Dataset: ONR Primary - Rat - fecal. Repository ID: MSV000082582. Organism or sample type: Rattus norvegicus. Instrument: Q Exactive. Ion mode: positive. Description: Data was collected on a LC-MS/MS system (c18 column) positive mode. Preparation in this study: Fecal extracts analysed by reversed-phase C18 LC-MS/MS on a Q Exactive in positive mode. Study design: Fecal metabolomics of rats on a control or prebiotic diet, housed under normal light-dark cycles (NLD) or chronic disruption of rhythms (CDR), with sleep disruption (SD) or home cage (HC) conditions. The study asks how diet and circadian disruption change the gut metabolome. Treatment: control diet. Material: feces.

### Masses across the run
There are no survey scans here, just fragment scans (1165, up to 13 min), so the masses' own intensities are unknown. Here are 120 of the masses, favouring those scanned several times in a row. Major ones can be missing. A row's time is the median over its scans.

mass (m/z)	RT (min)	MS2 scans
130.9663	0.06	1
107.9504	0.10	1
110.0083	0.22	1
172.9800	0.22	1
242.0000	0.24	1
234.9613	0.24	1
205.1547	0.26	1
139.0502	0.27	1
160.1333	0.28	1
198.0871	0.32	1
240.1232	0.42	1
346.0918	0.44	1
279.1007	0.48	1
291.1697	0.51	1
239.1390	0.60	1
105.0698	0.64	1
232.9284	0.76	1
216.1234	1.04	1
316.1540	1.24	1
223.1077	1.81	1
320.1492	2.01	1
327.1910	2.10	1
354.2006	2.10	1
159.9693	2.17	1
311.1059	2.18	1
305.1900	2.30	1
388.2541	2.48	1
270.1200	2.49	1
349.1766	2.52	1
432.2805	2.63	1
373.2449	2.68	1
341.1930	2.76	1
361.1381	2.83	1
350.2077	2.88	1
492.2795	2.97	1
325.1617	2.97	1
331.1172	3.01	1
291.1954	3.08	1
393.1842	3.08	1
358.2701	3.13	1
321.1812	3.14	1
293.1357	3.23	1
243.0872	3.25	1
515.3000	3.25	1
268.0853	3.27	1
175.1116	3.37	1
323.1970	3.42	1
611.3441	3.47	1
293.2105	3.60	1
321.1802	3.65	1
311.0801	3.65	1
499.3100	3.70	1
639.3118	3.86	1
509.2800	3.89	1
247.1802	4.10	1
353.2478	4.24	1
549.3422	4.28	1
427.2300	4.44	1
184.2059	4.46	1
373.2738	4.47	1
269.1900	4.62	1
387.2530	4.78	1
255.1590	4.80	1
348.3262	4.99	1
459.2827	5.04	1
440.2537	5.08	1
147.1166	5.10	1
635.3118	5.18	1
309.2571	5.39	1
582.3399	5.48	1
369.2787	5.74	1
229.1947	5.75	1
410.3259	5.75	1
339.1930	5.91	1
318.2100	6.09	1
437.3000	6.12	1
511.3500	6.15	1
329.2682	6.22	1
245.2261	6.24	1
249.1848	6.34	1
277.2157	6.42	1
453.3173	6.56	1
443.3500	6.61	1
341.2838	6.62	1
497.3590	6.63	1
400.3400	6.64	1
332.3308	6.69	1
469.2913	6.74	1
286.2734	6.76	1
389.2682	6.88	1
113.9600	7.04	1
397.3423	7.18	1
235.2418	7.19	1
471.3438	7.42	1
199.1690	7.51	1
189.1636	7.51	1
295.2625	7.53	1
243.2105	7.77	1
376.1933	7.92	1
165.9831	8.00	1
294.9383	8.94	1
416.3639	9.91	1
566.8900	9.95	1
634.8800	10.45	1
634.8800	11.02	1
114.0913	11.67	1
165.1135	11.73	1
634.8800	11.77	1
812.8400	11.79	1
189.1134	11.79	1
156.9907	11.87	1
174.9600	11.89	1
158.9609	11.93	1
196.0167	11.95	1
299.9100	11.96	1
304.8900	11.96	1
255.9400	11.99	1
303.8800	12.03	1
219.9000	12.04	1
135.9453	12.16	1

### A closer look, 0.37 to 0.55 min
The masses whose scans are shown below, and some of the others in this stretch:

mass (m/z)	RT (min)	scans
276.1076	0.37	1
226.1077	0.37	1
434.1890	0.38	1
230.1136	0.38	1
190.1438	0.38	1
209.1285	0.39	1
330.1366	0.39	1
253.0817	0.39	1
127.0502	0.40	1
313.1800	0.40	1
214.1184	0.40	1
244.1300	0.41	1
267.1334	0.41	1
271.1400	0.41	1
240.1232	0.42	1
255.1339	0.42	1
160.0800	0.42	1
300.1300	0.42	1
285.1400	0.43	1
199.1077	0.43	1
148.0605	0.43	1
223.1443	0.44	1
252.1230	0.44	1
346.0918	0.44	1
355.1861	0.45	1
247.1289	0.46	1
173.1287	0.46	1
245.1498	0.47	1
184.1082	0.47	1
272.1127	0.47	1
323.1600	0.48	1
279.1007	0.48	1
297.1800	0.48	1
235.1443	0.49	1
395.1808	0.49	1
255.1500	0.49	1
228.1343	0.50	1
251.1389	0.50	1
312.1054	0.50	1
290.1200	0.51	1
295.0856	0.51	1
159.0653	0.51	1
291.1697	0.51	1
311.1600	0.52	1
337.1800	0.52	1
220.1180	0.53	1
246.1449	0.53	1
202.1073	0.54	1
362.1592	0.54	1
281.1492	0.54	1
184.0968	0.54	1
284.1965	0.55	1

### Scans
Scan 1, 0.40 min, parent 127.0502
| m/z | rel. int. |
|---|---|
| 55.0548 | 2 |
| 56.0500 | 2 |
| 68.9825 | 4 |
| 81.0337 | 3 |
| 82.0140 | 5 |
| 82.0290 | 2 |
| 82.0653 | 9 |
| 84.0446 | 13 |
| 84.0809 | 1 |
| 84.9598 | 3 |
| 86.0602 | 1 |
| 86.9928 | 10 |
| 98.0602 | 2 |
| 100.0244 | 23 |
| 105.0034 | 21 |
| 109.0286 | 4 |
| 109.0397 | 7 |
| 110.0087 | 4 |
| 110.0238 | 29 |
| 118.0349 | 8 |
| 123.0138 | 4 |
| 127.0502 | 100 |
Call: The ion is C5H7N2O2+. A better scan would help confirm this.

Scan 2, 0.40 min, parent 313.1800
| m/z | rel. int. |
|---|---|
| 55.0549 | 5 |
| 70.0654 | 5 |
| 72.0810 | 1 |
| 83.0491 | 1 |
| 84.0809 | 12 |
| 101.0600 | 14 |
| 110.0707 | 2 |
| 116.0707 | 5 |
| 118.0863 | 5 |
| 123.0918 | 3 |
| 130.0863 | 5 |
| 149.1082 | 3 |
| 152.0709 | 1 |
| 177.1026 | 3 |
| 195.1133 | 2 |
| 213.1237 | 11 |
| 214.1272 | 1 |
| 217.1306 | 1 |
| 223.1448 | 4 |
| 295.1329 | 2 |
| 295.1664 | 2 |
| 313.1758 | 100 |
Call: Small ions: 123.0918 C7H11N2+, 118.0863 C5H12NO2+, 101.0600 C5H9O2+, 84.0809 C5H10N+, 83.0491 C5H7O+, 72.0810 C4H10N+, 70.0654 C4H8N+, 55.0549 C4H7+. Often a marker: 84.0809 (lysine or pipecolate immonium), 70.0654 (proline immonium); isomers are possible. No formula scored well. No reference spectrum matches.

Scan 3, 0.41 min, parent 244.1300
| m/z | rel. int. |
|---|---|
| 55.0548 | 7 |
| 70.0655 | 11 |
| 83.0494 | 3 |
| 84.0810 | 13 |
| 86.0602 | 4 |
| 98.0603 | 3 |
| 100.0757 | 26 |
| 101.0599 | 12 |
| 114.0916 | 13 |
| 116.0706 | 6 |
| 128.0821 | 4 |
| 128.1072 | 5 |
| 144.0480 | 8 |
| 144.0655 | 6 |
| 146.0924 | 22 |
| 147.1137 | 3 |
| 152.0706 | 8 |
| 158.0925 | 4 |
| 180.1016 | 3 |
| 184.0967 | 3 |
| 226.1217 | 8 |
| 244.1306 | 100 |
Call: Best ion formula, uncertain: C10H18N3O4+. A better scan would help confirm this. Estimated probability 0.71.
Fragment ions: 55.0548 C4H7+; 70.0655 C4H8N+; 83.0494 C5H7O+; 84.0810 C5H10N+; 86.0602 C4H8NO+; 98.0603 C5H8NO+; 100.0757 C5H10NO+; 101.0599 C5H9O2+; 114.0916 C6H12NO+; 116.0706 C5H10NO2+; 128.0821 C5H10N3O+; 128.1072 C7H14NO+; 144.0655 C6H10NO3+; 146.0924 C5H12N3O2+ (C5H6O2 lost); 147.1137 C6H15N2O2+ (C4H3NO2 lost); 152.0706 C8H10NO2+ (C2H8N2O2 lost); 158.0925 C6H12N3O2+ (C4H6O2 lost); 184.0967 C9H14NO3+ (CH4N2O lost); 244.1306 precursor

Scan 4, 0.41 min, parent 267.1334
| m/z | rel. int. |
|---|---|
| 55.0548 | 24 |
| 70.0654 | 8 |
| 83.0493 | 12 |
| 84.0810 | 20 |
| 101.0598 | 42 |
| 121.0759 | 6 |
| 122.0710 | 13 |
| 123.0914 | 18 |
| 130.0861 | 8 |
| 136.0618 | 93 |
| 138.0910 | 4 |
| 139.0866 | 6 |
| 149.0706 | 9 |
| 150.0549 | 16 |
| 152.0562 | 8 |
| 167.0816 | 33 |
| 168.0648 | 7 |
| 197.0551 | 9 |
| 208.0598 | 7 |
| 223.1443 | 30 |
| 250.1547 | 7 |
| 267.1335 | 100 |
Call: Best ion formula, uncertain: C13H19N2O4+. This ion alone may not settle the call. Estimated probability 0.82.
Fragment ions: 55.0548 C4H7+; 70.0654 C4H8N+; 83.0493 C5H7O+; 84.0810 C5H10N+; 101.0598 C5H9O2+; 121.0759 C7H9N2+; 123.0914 C7H11N2+; 130.0861 C6H12NO2+; 139.0866 C7H11N2O+; 149.0706 C8H9N2O+; 150.0549 C8H8NO2+; 167.0816 C8H11N2O2+; 168.0648 C8H10NO3+ (C5H9NO lost); 197.0551 C8H9N2O4+ (C5H10 lost); 208.0598 C10H10NO4+ (C3H9N lost); 223.1443 C12H19N2O2+ (CO2 lost); 267.1335 precursor

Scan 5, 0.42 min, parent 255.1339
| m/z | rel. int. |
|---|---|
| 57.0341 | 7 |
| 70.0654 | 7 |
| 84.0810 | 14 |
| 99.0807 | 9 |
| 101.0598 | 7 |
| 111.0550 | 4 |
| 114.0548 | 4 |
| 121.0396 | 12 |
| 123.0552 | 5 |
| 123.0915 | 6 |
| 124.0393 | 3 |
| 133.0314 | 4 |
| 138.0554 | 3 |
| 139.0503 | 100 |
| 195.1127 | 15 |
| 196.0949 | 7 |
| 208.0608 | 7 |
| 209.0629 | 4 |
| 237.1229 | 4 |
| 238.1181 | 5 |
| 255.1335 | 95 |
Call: Best ion formula, uncertain: C12H19N2O4+. Estimated probability 0.90.
Fragment ions: 57.0341 C3H5O+; 70.0654 C4H8N+; 84.0810 C5H10N+; 99.0807 C6H11O+; 101.0598 C5H9O2+; 121.0396 C6H5N2O+; 123.0552 C6H7N2O+; 123.0915 C7H11N2+; 139.0503 C6H7N2O2+; 195.1127 C10H15N2O2+ (C2H4O2 lost); 255.1335 precursor

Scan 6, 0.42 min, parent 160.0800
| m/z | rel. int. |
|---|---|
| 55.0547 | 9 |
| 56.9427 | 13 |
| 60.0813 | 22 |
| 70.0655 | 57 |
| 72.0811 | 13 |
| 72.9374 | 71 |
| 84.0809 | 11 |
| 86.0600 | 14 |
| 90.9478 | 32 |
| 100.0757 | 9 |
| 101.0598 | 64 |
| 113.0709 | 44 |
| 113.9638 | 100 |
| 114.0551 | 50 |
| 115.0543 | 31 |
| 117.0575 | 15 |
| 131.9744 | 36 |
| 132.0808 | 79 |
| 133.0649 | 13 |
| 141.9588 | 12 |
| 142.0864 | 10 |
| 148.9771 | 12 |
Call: Small ions: 100.0757 C5H10NO+, 86.0600 C4H8NO+, 84.0809 C5H10N+, 72.0811 C4H10N+, 70.0655 C4H8N+, 60.0813 C3H10N+, 55.0547 C4H7+. Often a marker: 70.0655 (proline immonium); isomers are possible. No formula scored well. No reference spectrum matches.

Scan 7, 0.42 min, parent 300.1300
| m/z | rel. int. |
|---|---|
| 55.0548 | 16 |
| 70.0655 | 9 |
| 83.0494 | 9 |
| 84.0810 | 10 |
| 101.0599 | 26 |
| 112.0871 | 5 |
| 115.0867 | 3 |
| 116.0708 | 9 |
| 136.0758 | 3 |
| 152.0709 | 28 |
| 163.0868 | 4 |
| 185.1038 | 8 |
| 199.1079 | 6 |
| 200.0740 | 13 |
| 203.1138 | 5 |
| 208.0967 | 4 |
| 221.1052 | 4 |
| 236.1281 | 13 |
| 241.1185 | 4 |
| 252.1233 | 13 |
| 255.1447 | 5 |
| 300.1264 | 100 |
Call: Small ions: 136.0758 C8H10NO+, 116.0708 C5H10NO2+, 115.0867 C5H11N2O+, 112.0871 C5H10N3+, 101.0599 C5H9O2+, 84.0810 C5H10N+, 83.0494 C5H7O+, 70.0655 C4H8N+, 55.0548 C4H7+. Often a marker: 84.0810 (lysine or pipecolate immonium), 70.0655 (proline immonium); isomers are possible. Formula candidates: C11H18N5O5+, score 0.12. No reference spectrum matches.

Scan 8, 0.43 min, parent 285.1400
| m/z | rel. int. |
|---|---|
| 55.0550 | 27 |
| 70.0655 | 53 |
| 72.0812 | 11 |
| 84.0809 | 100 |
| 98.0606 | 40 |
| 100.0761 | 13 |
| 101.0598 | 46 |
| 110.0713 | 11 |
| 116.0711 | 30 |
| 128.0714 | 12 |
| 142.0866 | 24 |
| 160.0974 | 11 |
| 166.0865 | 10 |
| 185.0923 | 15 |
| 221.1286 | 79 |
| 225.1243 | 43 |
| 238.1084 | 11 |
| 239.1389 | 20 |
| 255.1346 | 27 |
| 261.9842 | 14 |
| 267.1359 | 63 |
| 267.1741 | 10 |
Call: Small ions: 142.0866 C7H12NO2+, 116.0711 C5H10NO2+, 110.0713 C5H8N3+, 100.0761 C5H10NO+, 98.0606 C5H8NO+, 84.0809 C5H10N+, 72.0812 C4H10N+, 70.0655 C4H8N+. Often a marker: 84.0809 (lysine or pipecolate immonium), 70.0655 (proline immonium); isomers are possible. No formula scored well. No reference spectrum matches.

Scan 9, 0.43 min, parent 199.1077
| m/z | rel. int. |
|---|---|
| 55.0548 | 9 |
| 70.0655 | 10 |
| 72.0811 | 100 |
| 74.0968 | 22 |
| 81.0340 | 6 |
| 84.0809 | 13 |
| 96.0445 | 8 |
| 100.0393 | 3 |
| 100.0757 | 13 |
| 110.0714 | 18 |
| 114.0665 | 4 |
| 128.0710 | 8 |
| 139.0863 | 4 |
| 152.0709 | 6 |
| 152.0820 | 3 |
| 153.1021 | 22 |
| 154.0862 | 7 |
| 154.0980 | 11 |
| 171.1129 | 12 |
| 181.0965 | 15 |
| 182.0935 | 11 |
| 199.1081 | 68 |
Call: The ion is C9H15N2O3+. Estimated probability 0.99. Class: Carboxylic acids and derivatives.
Fragment ions: 55.0548 C4H7+; 70.0655 C4H8N+; 72.0811 C4H10N+; 74.0968 C4H12N+; 81.0340 C5H5O+; 84.0809 C5H10N+; 96.0445 C5H6NO+; 100.0757 C5H10NO+ (C4H5NO2 lost); 128.0710 C6H10NO2+ (C3H5NO lost); 152.0709 C8H10NO2+ (CH5NO lost); 153.1021 C8H13N2O+ (CH2O2 lost); 154.0862 C8H12NO2+ (CH3NO lost); 171.1129 C8H15N2O2+ (CO lost); 181.0965 C9H13N2O2+ (H2O lost); 199.1081 precursor

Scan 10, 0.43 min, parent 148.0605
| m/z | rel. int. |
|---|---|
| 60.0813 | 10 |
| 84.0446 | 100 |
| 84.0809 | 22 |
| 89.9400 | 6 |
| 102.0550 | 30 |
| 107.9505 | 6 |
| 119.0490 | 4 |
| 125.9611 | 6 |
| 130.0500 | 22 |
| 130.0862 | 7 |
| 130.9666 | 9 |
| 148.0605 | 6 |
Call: Formula C5H9NO4, ion [M+H]+. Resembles glutamic acid (OC(=O)C(N)CCC(=O)O) but not peak for peak; possibly an isomer. (Organic acids and derivatives > Carboxylic acids and derivatives).
Fragment ions: 84.0446 C4H6NO+ (CH2O2 + H2O lost); 102.0550 C4H8NO2+ (CH2O2 lost); 130.0500 C5H8NO3+ (H2O lost); 148.0605 precursor

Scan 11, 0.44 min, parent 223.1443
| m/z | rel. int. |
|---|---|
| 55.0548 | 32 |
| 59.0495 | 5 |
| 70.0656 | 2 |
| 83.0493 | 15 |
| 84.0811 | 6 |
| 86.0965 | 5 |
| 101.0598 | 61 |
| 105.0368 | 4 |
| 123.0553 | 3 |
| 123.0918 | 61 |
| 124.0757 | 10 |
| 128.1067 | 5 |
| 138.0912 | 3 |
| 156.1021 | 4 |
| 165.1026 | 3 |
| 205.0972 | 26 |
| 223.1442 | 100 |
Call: Best ion formula, uncertain: C12H19N2O2+. A better scan would help confirm this. Estimated probability 0.88.
Fragment ions: 55.0548 C4H7+; 59.0495 C3H7O+; 83.0493 C5H7O+; 84.0811 C5H10N+; 86.0965 C5H12N+; 101.0598 C5H9O2+; 123.0553 C6H7N2O+; 123.0918 C7H11N2+; 124.0757 C7H10NO+ (C5H9NO lost); 128.1067 C7H14NO+ (C5H5NO lost); 138.0912 C8H12NO+ (C4H7NO lost); 156.1021 C8H14NO2+ (C4H5N lost); 165.1026 C9H13N2O+ (C3H6O lost); 223.1442 precursor

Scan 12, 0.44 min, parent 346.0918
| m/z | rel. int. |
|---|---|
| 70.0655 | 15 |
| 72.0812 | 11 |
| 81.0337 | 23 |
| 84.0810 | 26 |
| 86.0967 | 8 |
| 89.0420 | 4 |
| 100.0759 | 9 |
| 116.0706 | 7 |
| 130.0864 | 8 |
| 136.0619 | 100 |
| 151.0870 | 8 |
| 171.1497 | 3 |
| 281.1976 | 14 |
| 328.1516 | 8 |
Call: Tentatively COP(=O)(O)OCC1OC(n2cnc3c(N)ncnc32)CC1O or a related isomer (C11H16N5O6P, [M+H]+). Estimated probability 0.51. Class: Purine nucleotides.
Ranked candidates for C11H16N5O6P [M+H]+: 13% COP(=O)(O)OCC1OC(n2cnc3c(N)ncnc32)CC1O; 13% COC1CC(n2cnc3c(N)ncnc32)OC1COP(=O)(O)O; 74% other
Fragment ions: 70.0655 C4H8N+; 72.0812 C4H10N+; 81.0337 C5H5O+; 84.0810 C5H10N+; 86.0967 C5H12N+; 100.0759 C5H10NO+; 116.0706 C5H10NO2+; 130.0864 C6H12NO2+; 136.0619 C5H6N5+; 151.0870 C8H11N2O+

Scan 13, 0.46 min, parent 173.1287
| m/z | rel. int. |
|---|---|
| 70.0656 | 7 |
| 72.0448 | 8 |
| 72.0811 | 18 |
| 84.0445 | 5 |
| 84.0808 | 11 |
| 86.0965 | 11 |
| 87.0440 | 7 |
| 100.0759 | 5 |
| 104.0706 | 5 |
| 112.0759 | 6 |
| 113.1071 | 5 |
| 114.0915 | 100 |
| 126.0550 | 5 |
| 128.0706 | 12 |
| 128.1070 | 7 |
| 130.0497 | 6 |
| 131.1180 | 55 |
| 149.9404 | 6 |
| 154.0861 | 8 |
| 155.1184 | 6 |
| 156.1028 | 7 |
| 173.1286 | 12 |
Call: Level 2: N-(4-acetamidobutyl)acetamide | C8H16N2O2 | [M+H]+ | CC(=O)NCCCCNC(C)=O. (Organic acids and derivatives / Carboxylic acids and derivatives).
Fragment ions: 70.0656 C4H8N+; 72.0448 C3H6NO+; 72.0811 C4H10N+; 84.0808 C5H10N+ (C3H7NO2 lost); 86.0965 C5H12N+ (C3H5NO2 lost); 87.0440 C4H7O2+ (C4H10N2 lost); 100.0759 C5H10NO+ from *CCCNC(C)=O; 104.0706 C4H10NO2+ (C4H7N lost); 112.0759 C6H10NO+ (C2H7NO lost); 113.1071 C6H13N2+ (C2H4O2 lost); 114.0915 C6H12NO+ from *CCCCNC(C)=O; 128.0706 C6H10NO2+ (C2H7N lost); 128.1070 C7H14NO+ (CH3NO lost); 131.1180 C6H15N2O+ (C2H2O lost); 173.1286 precursor

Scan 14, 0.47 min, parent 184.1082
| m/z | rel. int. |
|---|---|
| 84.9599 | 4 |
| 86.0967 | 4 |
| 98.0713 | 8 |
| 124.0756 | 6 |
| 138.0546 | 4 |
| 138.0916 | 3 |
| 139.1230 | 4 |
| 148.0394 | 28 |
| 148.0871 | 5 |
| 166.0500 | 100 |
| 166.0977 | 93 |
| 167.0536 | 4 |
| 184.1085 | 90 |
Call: Likely formula C8H13N3O2 ([M+H]+, ion C8H14N3O2+).

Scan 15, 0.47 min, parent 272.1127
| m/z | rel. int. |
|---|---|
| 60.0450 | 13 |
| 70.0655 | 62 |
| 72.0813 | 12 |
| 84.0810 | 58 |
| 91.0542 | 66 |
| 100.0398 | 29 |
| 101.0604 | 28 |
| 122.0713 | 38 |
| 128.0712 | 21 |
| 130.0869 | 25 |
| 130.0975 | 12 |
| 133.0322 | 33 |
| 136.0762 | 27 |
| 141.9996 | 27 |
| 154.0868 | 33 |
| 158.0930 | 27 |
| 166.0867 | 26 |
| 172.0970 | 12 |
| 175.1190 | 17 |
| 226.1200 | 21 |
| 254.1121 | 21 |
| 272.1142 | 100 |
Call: Best ion formula, uncertain: C12H18NO6+. This ion alone may not settle the call. Estimated probability 0.85.
Fragment ions: 60.0450 C2H6NO+; 70.0655 C4H8N+; 72.0813 C4H10N+; 84.0810 C5H10N+; 91.0542 C7H7+; 100.0398 C4H6NO2+; 101.0604 C5H9O2+; 128.0712 C6H10NO2+; 130.0869 C6H12NO2+; 136.0762 C8H10NO+; 154.0868 C8H12NO2+; 166.0867 C9H12NO2+; 172.0970 C8H14NO3+; 272.1142 precursor

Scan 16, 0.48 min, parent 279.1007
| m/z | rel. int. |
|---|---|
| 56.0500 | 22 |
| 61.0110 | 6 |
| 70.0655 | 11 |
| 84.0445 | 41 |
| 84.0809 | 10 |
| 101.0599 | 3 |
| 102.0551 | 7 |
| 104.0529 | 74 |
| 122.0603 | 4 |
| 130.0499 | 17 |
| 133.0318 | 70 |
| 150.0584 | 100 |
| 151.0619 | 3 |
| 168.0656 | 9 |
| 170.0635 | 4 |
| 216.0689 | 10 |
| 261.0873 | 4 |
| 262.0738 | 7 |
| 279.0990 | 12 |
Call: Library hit: gamma-Glutamylmethionine; C10H18N2O5S; [M+H]+; CSCCC(N=C(O)CCC(N)C(=O)O)C(=O)O. (Organic acids and derivatives > Carboxylic acids and derivatives).
Fragment ions: 56.0500 C3H6N+; 61.0110 C2H5S+; 84.0445 C4H6NO+; 102.0551 C4H8NO2+ from *CCC(N)C(=O)O; 104.0529 C4H10NS+; 122.0603 C7H8NO+; 130.0499 C5H8NO3+; 133.0318 C5H9O2S+ from *C(CCSC)C(=O)O; 150.0584 C5H12NO2S+; 168.0656 C8H10NO3+; 170.0635 C8H12NOS+; 216.0689 C9H14NO3S+ (CH5NO2 lost); 262.0738 C10H16NO5S+ (NH3 lost); 279.0990 precursor

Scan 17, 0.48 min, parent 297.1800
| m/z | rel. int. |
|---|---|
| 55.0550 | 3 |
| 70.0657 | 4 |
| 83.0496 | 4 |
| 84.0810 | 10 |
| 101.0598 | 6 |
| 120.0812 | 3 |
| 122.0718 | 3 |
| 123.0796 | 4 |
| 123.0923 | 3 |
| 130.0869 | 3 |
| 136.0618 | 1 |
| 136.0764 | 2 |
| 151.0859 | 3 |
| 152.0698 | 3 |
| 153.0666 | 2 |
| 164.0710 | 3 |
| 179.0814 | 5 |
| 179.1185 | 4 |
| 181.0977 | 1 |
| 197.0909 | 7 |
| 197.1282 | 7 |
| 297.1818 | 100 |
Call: Best ion formula, uncertain: C15H25N2O4+. The call may need more than this one scan. Estimated probability 0.71.
Fragment ions: 55.0550 C4H7+; 70.0657 C4H8N+; 83.0496 C5H7O+; 84.0810 C5H10N+; 101.0598 C5H9O2+; 120.0812 C8H10N+; 122.0718 C8H10O+•; 123.0796 C8H11O+; 123.0923 C7H11N2+; 130.0869 C6H12NO2+; 136.0764 C8H10NO+; 151.0859 C8H11N2O+; 152.0698 C8H10NO2+; 153.0666 C7H9N2O2+; 164.0710 C9H10NO2+; 179.0814 C9H11N2O2+; 179.1185 C10H15N2O+; 181.0977 C9H13N2O2+; 197.1282 C10H17N2O2+; 297.1818 precursor

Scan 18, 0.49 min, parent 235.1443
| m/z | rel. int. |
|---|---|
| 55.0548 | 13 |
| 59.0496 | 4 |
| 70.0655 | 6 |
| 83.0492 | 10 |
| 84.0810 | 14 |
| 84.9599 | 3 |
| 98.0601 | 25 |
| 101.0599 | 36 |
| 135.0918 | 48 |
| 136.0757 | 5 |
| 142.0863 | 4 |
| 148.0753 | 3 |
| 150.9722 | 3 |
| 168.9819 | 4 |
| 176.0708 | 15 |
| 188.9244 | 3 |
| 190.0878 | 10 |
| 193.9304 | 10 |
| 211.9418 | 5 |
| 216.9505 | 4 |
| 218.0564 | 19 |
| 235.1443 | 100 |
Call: Best ion formula, uncertain: C13H19N2O2+. This ion alone may not settle the call. Estimated probability 0.76.
Fragment ions: 55.0548 C4H7+; 59.0496 C3H7O+; 70.0655 C4H8N+; 83.0492 C5H7O+; 84.0810 C5H10N+; 98.0601 C5H8NO+; 101.0599 C5H9O2+; 135.0918 C8H11N2+; 136.0757 C8H10NO+ (C5H9NO lost); 142.0863 C7H12NO2+ (C6H7N lost); 148.0753 C9H10NO+ (C4H9NO lost); 176.0708 C10H10NO2+ (C3H9N lost); 235.1443 precursor

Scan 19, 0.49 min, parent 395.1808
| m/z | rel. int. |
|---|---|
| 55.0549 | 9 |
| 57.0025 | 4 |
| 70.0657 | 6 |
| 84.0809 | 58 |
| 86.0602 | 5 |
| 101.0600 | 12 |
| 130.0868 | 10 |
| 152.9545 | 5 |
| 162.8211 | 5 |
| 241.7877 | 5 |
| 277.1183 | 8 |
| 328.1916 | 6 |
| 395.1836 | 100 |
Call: Formula candidates: C19H27N2O7+, score 0.67. Top candidate: [M+H]+ of C19H26N2O7. If C19H27N2O7+: fragments: 277.1183 C14H17N2O4+, 130.0868 C6H12NO2+, 101.0600 C5H9O2+, 86.0602 C4H8NO+, 84.0809 C5H10N+, 70.0657 C4H8N+, 55.0549 C4H7+. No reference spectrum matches.

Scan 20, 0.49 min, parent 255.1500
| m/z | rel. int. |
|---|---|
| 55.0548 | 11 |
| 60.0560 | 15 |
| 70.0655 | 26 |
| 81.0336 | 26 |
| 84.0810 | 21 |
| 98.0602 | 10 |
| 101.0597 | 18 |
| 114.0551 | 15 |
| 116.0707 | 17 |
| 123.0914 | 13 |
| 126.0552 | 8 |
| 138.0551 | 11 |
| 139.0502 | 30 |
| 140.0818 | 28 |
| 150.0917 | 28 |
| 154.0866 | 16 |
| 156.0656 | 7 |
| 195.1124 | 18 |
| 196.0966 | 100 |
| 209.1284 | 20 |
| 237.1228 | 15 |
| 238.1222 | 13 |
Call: Small ions: 150.0917 C9H12NO+, 123.0914 C7H11N2+, 98.0602 C5H8NO+, 84.0810 C5H10N+, 81.0336 C5H5O+, 70.0655 C4H8N+, 55.0548 C4H7+. Often a marker: 84.0810 (lysine or pipecolate immonium), 70.0655 (proline immonium); isomers are possible. No formula scored well. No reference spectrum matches.

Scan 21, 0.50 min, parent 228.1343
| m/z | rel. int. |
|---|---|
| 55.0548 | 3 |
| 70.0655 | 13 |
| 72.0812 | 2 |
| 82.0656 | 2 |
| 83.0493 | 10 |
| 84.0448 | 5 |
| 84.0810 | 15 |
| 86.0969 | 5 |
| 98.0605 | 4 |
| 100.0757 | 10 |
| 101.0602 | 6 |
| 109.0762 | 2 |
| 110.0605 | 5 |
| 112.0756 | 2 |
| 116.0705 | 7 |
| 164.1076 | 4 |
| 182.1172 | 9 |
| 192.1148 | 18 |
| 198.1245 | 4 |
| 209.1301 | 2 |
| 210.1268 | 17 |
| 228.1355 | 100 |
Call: The ion is C10H18N3O3+. This ion alone may not settle the call. Estimated probability 0.98.
Fragment ions: 55.0548 C4H7+; 70.0655 C4H8N+; 72.0812 C4H10N+; 82.0656 C5H8N+; 83.0493 C5H7O+; 84.0448 C4H6NO+; 84.0810 C5H10N+; 86.0969 C5H12N+; 98.0605 C5H8NO+; 100.0757 C5H10NO+; 101.0602 C5H9O2+; 109.0762 C6H9N2+; 110.0605 C6H8NO+; 112.0756 C6H10NO+; 116.0705 C5H10NO2+; 198.1245 C9H16N3O2+ (CH2O lost); 228.1355 precursor

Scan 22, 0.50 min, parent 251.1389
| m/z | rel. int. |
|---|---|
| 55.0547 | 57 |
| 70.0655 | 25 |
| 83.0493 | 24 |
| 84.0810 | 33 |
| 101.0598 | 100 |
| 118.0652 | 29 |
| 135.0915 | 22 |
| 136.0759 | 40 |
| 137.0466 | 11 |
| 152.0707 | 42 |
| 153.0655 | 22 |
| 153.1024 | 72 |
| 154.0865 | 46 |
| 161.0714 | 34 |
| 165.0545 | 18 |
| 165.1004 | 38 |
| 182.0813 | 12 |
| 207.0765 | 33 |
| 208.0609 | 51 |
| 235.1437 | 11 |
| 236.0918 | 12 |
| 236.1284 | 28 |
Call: Best ion formula, uncertain: C13H19N2O3+. This ion alone may not settle the call. Estimated probability 0.72.
Fragment ions: 55.0547 C4H7+; 70.0655 C4H8N+; 83.0493 C5H7O+; 84.0810 C5H10N+; 101.0598 C5H9O2+; 118.0652 C8H8N+; 135.0915 C8H11N2+; 136.0759 C8H10NO+; 137.0466 C7H7NO2+•; 152.0707 C8H10NO2+ (C5H9NO lost); 153.0655 C7H9N2O2+ (C6H10O lost); 153.1024 C8H13N2O+ (C5H6O2 lost); 154.0865 C8H12NO2+ (C5H7NO lost); 161.0714 C9H9N2O+ (C4H10O2 lost); 165.0545 C9H9O3+ (C4H10N2 lost); 182.0813 C9H12NO3+ (C4H7N lost); 207.0765 C10H11N2O3+ (C3H8 lost)

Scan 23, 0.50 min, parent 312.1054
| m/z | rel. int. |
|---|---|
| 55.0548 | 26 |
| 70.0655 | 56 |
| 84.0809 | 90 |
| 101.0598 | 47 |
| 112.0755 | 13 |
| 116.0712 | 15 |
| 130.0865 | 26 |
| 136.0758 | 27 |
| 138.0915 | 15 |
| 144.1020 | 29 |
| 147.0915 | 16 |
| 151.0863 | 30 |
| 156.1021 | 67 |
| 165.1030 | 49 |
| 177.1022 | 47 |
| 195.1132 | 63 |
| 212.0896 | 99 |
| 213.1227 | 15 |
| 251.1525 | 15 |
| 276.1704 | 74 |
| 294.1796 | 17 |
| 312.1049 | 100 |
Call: Likely formula C12H19NO7 ([M+Na]+, ion C12H19NNaO7+). Estimated probability 0.89. Class: Carboxylic acids and derivatives. A better scan would help confirm this.
Ranked candidates for C12H19NO7 [M+Na]+: 12% O=C(O)CCCCCC(NC(=O)CCC(=O)O)C(=O)O (in silico); 88% other
Fragment ions: 55.0548 C4H7+; 70.0655 C4H8N+; 84.0809 C5H10N+; 101.0598 C5H9O2+; 112.0755 C6H10NO+; 116.0712 C5H10NO2+; 130.0865 C6H12NO2+; 136.0758 C8H10NO+; 138.0915 C8H12NO+; 144.1020 C7H14NO2+; 156.1021 C8H14NO2+; 212.0896 C8H15NNaO4+; 312.1049 precursor

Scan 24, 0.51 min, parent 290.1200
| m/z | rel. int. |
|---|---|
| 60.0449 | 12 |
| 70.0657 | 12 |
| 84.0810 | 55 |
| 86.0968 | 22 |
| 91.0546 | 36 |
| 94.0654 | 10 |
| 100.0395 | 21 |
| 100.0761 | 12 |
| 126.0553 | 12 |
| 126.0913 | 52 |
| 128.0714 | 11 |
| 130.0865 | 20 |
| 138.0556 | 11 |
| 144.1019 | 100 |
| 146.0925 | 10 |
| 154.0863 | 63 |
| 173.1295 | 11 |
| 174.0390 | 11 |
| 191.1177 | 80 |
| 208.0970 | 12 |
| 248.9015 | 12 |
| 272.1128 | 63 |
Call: Small ions: 154.0863 C8H12NO2+, 144.1019 C7H14NO2+, 138.0556 C7H8NO2+, 130.0865 C6H12NO2+, 128.0714 C6H10NO2+, 126.0913 C7H12NO+, 126.0553 C6H8NO2+, 100.0761 C5H10NO+, 100.0395 C4H6NO2+, 94.0654 C6H8N+, 91.0546 C7H7+, 86.0968 C5H12N+, 84.0810 C5H10N+, 70.0657 C4H8N+, 60.0449 C2H6NO+. Often a marker: 91.0546 (benzyl or tropylium), 86.0968 (leucine or isoleucine immonium), 84.0810 (lysine or pipecolate immonium); isomers are possible. No formula scored well. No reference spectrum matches.

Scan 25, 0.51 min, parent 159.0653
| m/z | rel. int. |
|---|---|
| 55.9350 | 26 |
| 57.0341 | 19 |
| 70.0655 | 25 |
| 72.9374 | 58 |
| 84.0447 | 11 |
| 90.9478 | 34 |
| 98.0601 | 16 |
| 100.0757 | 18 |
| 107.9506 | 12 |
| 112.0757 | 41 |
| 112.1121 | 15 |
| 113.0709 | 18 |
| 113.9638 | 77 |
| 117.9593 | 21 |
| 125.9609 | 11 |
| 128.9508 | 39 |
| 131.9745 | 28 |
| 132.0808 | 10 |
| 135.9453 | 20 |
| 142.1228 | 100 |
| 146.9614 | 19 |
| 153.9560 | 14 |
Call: Small ions: 113.0709 C5H9N2O+, 98.0601 C5H8NO+, 84.0447 C4H6NO+, 57.0341 C3H5O+. No formula scored well. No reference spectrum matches.

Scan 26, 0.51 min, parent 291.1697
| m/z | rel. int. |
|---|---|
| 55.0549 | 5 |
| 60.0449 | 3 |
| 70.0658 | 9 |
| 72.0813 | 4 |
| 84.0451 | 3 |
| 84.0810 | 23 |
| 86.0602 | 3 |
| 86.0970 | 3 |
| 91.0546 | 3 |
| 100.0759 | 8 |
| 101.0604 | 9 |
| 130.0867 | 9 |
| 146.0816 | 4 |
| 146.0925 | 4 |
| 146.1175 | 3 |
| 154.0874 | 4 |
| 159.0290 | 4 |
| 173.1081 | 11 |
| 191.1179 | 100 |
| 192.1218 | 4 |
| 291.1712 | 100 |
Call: Best ion formula, uncertain: C16H23N2O3+. Estimated probability 0.65.
Fragment ions: 55.0549 C4H7+; 70.0658 C4H8N+; 84.0810 C5H10N+; 100.0759 C5H10NO+; 101.0604 C5H9O2+; 130.0867 C6H12NO2+; 173.1081 C11H13N2+; 191.1179 C11H15N2O+; 291.1712 precursor

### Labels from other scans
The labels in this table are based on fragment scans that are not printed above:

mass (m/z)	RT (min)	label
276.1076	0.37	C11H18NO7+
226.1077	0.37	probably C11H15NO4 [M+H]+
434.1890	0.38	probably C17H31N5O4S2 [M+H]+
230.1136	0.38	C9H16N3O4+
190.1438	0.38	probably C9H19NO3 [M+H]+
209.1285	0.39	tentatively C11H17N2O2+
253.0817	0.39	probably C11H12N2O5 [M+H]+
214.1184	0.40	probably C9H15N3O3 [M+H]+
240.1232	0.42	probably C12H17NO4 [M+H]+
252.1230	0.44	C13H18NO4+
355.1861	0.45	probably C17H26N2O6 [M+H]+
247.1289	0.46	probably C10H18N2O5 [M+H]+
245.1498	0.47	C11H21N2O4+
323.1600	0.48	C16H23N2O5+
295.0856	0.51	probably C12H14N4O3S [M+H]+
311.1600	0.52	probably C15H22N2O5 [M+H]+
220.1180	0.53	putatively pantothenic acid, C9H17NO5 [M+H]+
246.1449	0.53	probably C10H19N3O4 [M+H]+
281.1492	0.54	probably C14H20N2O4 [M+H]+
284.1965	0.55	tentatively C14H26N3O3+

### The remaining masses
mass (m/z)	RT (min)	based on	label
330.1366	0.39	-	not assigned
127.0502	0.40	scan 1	probably C5H7N2O2+
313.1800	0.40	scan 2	not assigned
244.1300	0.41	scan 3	tentatively C10H18N3O4+
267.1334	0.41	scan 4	tentatively C13H19N2O4+
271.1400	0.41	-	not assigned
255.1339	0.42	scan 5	tentatively C12H19N2O4+
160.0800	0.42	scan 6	not assigned
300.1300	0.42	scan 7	not assigned
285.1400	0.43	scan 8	not assigned
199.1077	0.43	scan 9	C9H15N2O3+
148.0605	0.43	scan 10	tentatively glutamic acid or an isomer, C5H9NO4 [M+H]+
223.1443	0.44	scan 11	tentatively C12H19N2O2+
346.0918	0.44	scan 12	tentatively COP(=O)(O)OCC1OC(n2cnc3c(N)ncnc32)CC1O or an isomer, C11H16N5O6P [M+H]+
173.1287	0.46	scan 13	putatively N-(4-acetamidobutyl)acetamide, C8H16N2O2 [M+H]+
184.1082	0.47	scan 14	probably C8H13N3O2 [M+H]+
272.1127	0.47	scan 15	tentatively C12H18NO6+
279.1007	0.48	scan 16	putatively gamma-Glutamylmethionine, C10H18N2O5S [M+H]+
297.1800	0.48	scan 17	tentatively C15H25N2O4+
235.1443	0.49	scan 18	tentatively C13H19N2O2+
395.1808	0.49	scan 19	not assigned
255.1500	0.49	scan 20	not assigned
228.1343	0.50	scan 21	probably C10H18N3O3+
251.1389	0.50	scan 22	tentatively C13H19N2O3+
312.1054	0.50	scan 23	probably C12H19NO7 [M+Na]+
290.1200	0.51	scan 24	not assigned
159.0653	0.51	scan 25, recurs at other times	not assigned (perhaps background, or a peak's tail)
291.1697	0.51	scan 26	tentatively C16H23N2O3+
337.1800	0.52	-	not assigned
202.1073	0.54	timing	probably [M+H-H2O]+ of the molecule that gives 220.1180 (putatively pantothenic acid)
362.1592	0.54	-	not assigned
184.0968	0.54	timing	probably [M+H-2H2O]+ of the molecule that gives 220.1180 (putatively pantothenic acid)

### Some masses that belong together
- At 0.53 min, 3 masses probably come from one molecule, putatively pantothenic acid (C9H17NO5): 220.1180 [M+H]+, 202.1073 [M+H-H2O]+ and 184.0968 [M+H-2H2O]+.